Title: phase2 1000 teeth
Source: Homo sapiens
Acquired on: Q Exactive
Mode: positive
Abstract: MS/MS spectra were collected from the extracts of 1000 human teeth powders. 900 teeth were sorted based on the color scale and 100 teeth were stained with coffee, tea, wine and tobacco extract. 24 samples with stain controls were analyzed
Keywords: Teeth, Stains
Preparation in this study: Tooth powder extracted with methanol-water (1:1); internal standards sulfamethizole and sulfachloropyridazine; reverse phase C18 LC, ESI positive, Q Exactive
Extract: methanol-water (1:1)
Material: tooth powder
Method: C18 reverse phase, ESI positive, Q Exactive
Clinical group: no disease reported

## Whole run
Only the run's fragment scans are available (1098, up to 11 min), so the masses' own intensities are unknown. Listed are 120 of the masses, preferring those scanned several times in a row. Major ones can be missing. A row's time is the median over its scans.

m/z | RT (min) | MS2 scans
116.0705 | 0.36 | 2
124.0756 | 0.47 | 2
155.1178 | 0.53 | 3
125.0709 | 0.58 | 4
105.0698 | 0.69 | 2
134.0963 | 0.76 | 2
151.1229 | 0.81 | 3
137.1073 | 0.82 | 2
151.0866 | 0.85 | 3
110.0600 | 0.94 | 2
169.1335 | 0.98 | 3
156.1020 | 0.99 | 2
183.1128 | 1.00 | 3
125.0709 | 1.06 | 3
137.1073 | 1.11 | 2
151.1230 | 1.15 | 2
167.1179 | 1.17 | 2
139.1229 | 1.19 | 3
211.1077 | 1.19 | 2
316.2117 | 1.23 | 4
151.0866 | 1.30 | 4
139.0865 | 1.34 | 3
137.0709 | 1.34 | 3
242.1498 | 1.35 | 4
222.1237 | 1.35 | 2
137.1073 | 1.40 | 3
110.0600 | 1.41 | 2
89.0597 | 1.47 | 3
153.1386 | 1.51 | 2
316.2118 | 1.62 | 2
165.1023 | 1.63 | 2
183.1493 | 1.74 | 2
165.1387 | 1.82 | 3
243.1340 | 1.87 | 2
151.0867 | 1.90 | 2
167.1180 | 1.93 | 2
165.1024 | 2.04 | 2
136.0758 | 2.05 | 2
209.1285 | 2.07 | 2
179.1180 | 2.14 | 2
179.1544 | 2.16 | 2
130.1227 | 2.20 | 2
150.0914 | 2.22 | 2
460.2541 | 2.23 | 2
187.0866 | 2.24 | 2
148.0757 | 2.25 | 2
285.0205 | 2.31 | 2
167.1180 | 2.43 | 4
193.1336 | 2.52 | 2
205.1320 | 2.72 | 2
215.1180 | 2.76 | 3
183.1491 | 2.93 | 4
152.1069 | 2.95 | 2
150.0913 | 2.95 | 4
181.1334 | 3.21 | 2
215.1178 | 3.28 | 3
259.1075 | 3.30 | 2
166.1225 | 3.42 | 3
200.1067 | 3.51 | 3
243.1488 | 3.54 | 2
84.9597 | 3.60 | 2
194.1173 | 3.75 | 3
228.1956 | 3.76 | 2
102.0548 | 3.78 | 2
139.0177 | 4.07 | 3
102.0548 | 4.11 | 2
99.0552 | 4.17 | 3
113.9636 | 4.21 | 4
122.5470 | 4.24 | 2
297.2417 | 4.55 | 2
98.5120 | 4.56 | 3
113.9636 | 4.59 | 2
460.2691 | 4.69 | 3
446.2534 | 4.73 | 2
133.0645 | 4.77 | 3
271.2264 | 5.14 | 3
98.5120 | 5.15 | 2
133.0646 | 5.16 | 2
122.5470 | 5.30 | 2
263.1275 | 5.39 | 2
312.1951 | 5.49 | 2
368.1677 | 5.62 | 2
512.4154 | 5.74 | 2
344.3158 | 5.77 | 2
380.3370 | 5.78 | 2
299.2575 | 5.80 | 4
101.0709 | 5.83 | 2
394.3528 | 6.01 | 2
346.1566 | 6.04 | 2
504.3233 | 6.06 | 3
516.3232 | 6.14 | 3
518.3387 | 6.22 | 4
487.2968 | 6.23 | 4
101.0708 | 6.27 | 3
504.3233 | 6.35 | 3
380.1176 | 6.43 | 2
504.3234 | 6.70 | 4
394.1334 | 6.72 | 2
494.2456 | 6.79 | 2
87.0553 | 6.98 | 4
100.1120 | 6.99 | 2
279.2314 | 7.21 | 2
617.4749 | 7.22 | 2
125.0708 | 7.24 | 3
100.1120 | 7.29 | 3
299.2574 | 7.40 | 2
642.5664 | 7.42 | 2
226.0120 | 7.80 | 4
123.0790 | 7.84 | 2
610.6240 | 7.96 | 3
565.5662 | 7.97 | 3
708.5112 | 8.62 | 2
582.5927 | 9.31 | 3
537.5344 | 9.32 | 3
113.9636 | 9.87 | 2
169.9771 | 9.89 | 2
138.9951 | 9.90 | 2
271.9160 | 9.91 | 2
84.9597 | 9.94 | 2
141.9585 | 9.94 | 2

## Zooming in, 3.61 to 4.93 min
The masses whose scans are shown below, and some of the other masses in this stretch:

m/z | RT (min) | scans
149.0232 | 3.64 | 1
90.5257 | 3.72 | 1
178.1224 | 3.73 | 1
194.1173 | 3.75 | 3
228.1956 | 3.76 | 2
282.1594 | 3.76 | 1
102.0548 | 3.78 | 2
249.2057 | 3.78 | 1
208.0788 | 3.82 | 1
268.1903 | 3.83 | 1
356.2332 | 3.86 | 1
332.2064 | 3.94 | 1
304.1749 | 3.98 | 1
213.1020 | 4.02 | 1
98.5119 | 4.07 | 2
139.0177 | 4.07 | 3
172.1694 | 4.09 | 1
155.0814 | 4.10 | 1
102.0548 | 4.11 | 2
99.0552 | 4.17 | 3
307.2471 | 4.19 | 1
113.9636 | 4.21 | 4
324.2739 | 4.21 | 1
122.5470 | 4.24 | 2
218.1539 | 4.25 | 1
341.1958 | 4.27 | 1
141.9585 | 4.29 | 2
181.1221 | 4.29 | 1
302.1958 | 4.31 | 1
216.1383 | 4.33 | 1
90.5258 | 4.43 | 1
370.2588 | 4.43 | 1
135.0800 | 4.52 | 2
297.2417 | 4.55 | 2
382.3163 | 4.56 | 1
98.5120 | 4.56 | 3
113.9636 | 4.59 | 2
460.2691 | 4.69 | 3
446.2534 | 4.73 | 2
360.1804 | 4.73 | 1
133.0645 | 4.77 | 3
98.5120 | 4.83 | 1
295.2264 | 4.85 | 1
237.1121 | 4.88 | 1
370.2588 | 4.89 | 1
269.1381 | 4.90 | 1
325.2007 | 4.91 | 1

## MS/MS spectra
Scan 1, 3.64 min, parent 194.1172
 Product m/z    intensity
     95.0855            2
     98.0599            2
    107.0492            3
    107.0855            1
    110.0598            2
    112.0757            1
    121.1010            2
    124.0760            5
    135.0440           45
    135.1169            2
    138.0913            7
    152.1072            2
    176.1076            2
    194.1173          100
Likely formula C11H15NO2 ([M+H]+, ion C11H16NO2+).

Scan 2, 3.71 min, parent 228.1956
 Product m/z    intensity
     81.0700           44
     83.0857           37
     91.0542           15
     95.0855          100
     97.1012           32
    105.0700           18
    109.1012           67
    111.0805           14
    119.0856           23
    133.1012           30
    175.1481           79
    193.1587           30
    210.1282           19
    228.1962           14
Peaks explained: 175.1481 C13H19+, 109.1012 C8H13+, 95.0855 C7H11+, 81.0700 C6H9+. Composition C13H26NO2+; not identified further.

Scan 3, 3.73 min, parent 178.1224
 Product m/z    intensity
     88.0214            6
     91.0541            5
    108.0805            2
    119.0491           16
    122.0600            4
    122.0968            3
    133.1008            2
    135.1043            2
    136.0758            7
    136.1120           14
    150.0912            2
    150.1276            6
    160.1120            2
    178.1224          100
Fragment formulas: 136.1120 C9H14N+, 119.0491 C8H7O+. Composition C11H16NO+; not identified further.

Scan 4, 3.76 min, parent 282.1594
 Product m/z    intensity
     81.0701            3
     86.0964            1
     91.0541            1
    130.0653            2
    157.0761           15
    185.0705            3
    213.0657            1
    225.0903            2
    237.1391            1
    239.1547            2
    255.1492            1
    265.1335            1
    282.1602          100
Peaks explained: 185.0705 C11H9N2O+, 157.0761 C10H9N2+, 130.0653 C9H8N+, 81.0701 C6H9+. Likely formula C17H19N3O ([M+H]+, ion C17H20N3O+).
Candidates for C17H19N3O [M+H]+, with the chance of each:
- CC(C)CCc1nc(O)c(C=C2C=Nc3ccccc32)[nH]1 (in silico), p=8%
- CCCCCc1nc(O)c(C=C2C=Nc3ccccc32)[nH]1 (in silico), p=3%
- something else, p=89%

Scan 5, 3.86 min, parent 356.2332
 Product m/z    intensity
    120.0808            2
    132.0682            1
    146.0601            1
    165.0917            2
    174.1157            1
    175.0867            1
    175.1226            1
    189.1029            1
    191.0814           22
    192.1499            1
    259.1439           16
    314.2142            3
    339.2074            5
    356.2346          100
Fragment formulas: 339.2074 C21H27N2O2+, 259.1439 C15H19N2O2+, 191.0814 C10H11N2O2+, 175.0867 C10H11N2O+, 165.0917 C10H13O2+, 120.0808 C8H10N+. Composition C21H30N3O2+; not identified further.

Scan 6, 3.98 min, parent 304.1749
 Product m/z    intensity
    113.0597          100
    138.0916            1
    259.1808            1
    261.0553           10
Composition C14H26NO6+; not identified further.

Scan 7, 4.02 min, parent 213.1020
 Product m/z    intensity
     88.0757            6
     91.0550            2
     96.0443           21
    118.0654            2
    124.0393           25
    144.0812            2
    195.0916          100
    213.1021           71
Assigned product ions: 195.0916 C13H11N2+, 96.0443 C5H6NO+. Likely formula C13H12N2O ([M+H]+, ion C13H13N2O+).

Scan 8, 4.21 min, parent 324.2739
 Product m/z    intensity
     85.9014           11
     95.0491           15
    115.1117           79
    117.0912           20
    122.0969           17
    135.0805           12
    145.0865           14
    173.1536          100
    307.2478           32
Peaks explained: 173.1536 C10H21O2+, 115.1117 C7H15O+. Likely formula C16H34O5 ([M+NH4]+, ion C16H38NO5+).
Candidates for C16H34O5 [M+NH4]+, with the chance of each:
- CCCCOCC(C)OCC(C)OCC(C)OCC(C)O, p=45%
- 3-[3-[3-(3-butoxypropoxy)propoxy]propoxy]propan-1-ol, CCCCOCCCOCCCOCCCOCCCO, p=16%
- 2-[2-[2-(2-butoxypropoxy)propoxy]propoxy]propan-1-ol, CCCCOC(C)COC(C)COC(C)COC(C)CO, p=4%
- something else, p=35%

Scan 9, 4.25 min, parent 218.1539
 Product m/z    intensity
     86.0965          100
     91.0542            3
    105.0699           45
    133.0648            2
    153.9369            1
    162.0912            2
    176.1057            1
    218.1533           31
Likely formula C14H19NO ([M+H]+, ion C14H20NO+).

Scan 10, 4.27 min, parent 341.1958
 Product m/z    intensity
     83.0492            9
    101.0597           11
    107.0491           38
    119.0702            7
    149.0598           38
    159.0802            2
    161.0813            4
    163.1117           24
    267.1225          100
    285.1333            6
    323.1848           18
Fragment formulas: 267.1225 C14H19O5+, 163.1117 C11H15O+, 149.0598 C9H9O2+, 107.0491 C7H7O+. Composition C18H29O6+; not identified further.

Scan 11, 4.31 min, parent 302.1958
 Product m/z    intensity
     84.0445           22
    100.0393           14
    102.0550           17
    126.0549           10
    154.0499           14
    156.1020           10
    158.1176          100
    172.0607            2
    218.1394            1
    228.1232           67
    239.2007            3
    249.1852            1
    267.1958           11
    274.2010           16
Likely formula C15H27NO5 ([M+H]+, ion C15H28NO5+).

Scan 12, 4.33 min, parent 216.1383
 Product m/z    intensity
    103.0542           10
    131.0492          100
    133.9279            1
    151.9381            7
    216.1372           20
Peaks explained: 131.0492 C9H7O+, 103.0542 C8H7+. Composition C14H18NO+; not identified further.

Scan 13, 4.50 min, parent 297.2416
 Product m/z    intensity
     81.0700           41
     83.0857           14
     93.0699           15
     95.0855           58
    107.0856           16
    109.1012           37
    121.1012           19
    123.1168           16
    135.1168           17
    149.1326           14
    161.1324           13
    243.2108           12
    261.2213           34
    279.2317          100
Fragments: 279.2317 C18H31O2+, 95.0855 C7H11+, 81.0700 C6H9+. Composition C18H33O3+; not identified further.

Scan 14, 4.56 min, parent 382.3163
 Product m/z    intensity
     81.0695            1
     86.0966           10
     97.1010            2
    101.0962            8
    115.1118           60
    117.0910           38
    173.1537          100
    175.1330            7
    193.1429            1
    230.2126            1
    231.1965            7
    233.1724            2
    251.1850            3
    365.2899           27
Assigned product ions: 365.2899 C19H41O6+, 175.1330 C9H19O3+, 173.1537 C10H21O2+, 117.0910 C6H13O2+, 115.1118 C7H15O+, 101.0962 C6H13O+. Likely formula C19H40O6 ([M+NH4]+, ion C19H44NO6+). Likely class: Organooxygen compounds.
Candidates for C19H40O6 [M+NH4]+, with the chance of each:
- 5,8,11,14-tetramethyl-4,7,10,13,16-pentaoxaicosan-2-ol, CCCCOCC(C)OCC(C)OCC(C)OCC(C)OCC(C)O, p=47%
- CCCCOC(C)COC(C)COC(C)COC(C)COC(C)CO, p=11%
- CC(C)COC(C)COC(C)COC(C)COC(C)COC(C)CO, p=9%
- something else, p=33%

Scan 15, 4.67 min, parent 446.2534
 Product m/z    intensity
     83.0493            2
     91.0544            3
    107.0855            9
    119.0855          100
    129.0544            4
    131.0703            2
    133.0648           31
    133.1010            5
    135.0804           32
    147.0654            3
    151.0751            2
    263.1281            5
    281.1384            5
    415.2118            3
Composition C25H36NO6+; not identified further.

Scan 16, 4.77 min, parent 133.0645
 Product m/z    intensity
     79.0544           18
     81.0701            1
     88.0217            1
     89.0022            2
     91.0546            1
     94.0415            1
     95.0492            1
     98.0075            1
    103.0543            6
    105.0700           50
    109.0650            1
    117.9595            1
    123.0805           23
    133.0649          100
Peaks explained: 105.0700 C8H9+, 103.0543 C8H7+, 79.0544 C6H7+. Composition C9H9O+; not identified further. Likely class: Benzene and substituted derivatives.

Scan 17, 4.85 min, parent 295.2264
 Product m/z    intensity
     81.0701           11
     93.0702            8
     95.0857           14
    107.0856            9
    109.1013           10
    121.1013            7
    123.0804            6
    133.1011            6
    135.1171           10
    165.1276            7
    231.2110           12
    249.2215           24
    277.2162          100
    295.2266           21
Fragments: 277.2162 C18H29O2+, 249.2215 C17H29O+, 231.2110 C17H27+, 135.1171 C10H15+, 95.0857 C7H11+, 81.0701 C6H9+. Likely formula C18H30O3 ([M+H]+, ion C18H31O3+).
Candidates for C18H30O3 [M+H]+, with the chance of each:
- 13-(3-oxocyclopenten-1-yl)tridecanoic acid, O=C(O)CCCCCCCCCCCCC1=CC(=O)CC1, p=8%
- CCCCCC1=C(CCCCCCCC(=O)O)CCC1=O (in silico), p=4%
- 8-((1R,5S)-2-oxo-5-pentylcyclopent-3-en-1-yl)octanoic acid, CCCCCC1C=CC(=O)C1CCCCCCCC(=O)O, p=4%
- something else, p=84%

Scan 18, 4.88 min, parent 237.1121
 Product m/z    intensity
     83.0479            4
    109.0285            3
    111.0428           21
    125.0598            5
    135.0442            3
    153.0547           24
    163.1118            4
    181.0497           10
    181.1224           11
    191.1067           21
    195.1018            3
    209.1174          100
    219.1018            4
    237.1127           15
Peaks explained: 209.1174 C12H17O3+, 191.1067 C12H15O2+, 181.1224 C11H17O2+, 181.0497 C9H9O4+, 153.0547 C8H9O3+, 125.0598 C7H9O2+. Composition C13H17O4+; not identified further.

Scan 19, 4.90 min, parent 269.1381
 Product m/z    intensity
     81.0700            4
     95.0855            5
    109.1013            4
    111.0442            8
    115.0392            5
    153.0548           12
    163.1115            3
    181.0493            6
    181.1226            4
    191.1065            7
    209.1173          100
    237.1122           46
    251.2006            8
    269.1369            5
Fragments: 237.1122 C13H17O4+, 209.1173 C12H17O3+. Likely formula C14H20O5 ([M+H]+, ion C14H21O5+).
Candidates for C14H20O5 [M+H]+, with the chance of each:
- methyl 5-(4,4-dimethyl-2,6-dioxocyclohexyl)-5-oxopentanoate, COC(=O)CCCC(=O)C1C(=O)CC(C)(C)CC1=O, p=18%
- COC(=O)CC1CCOC(=O)C12CC(C)(C)CC2=O, p=12%
- COC(=O)CCC(O)=C1C(=O)CC(C)(C)C(C)C1=O (in silico), p=4%
- something else, p=66%

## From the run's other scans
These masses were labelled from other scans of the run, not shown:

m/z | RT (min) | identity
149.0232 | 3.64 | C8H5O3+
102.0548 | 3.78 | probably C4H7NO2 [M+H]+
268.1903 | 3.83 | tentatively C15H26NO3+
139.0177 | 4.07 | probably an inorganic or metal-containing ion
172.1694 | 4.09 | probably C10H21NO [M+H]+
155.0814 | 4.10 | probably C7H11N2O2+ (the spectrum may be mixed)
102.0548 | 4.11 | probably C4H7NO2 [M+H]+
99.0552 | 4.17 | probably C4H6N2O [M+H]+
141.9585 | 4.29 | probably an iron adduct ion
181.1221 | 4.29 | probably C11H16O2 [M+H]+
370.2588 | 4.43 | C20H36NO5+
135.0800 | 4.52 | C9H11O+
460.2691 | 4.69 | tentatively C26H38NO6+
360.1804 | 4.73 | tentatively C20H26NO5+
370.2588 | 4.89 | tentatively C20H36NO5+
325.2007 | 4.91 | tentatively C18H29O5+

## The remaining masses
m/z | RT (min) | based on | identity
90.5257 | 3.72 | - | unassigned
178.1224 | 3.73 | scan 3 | C11H16NO+
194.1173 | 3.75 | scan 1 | probably C11H15NO2 [M+H]+
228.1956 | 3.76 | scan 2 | C13H26NO2+
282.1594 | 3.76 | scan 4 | probably C17H19N3O [M+H]+
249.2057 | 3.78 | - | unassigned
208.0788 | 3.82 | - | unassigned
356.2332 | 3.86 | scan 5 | C21H30N3O2+
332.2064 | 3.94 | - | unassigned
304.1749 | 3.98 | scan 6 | C14H26NO6+
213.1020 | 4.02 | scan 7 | probably C13H12N2O [M+H]+
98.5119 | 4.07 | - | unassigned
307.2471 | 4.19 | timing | probably [M+H]+ of the molecule that gives 324.2739 (C16H34O5)
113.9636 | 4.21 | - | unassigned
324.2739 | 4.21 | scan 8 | probably C16H34O5 [M+NH4]+
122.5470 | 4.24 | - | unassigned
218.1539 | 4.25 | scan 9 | probably C14H19NO [M+H]+
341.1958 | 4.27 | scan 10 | C18H29O6+
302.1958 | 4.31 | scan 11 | probably C15H27NO5 [M+H]+
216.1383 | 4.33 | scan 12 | C14H18NO+
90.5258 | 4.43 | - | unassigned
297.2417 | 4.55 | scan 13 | C18H33O3+
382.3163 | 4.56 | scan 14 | probably C19H40O6 [M+NH4]+
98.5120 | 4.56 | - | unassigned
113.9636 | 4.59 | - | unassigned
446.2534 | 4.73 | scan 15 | C25H36NO6+
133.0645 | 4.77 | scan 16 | C9H9O+
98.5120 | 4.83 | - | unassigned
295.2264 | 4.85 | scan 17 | probably C18H30O3 [M+H]+
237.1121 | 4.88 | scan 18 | C13H17O4+
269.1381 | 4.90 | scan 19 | probably C14H20O5 [M+H]+

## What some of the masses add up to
- At 4.21 min, 2 masses probably come from one molecule, C16H34O5: 324.2739 [M+NH4]+ and 307.2471 [M+H]+.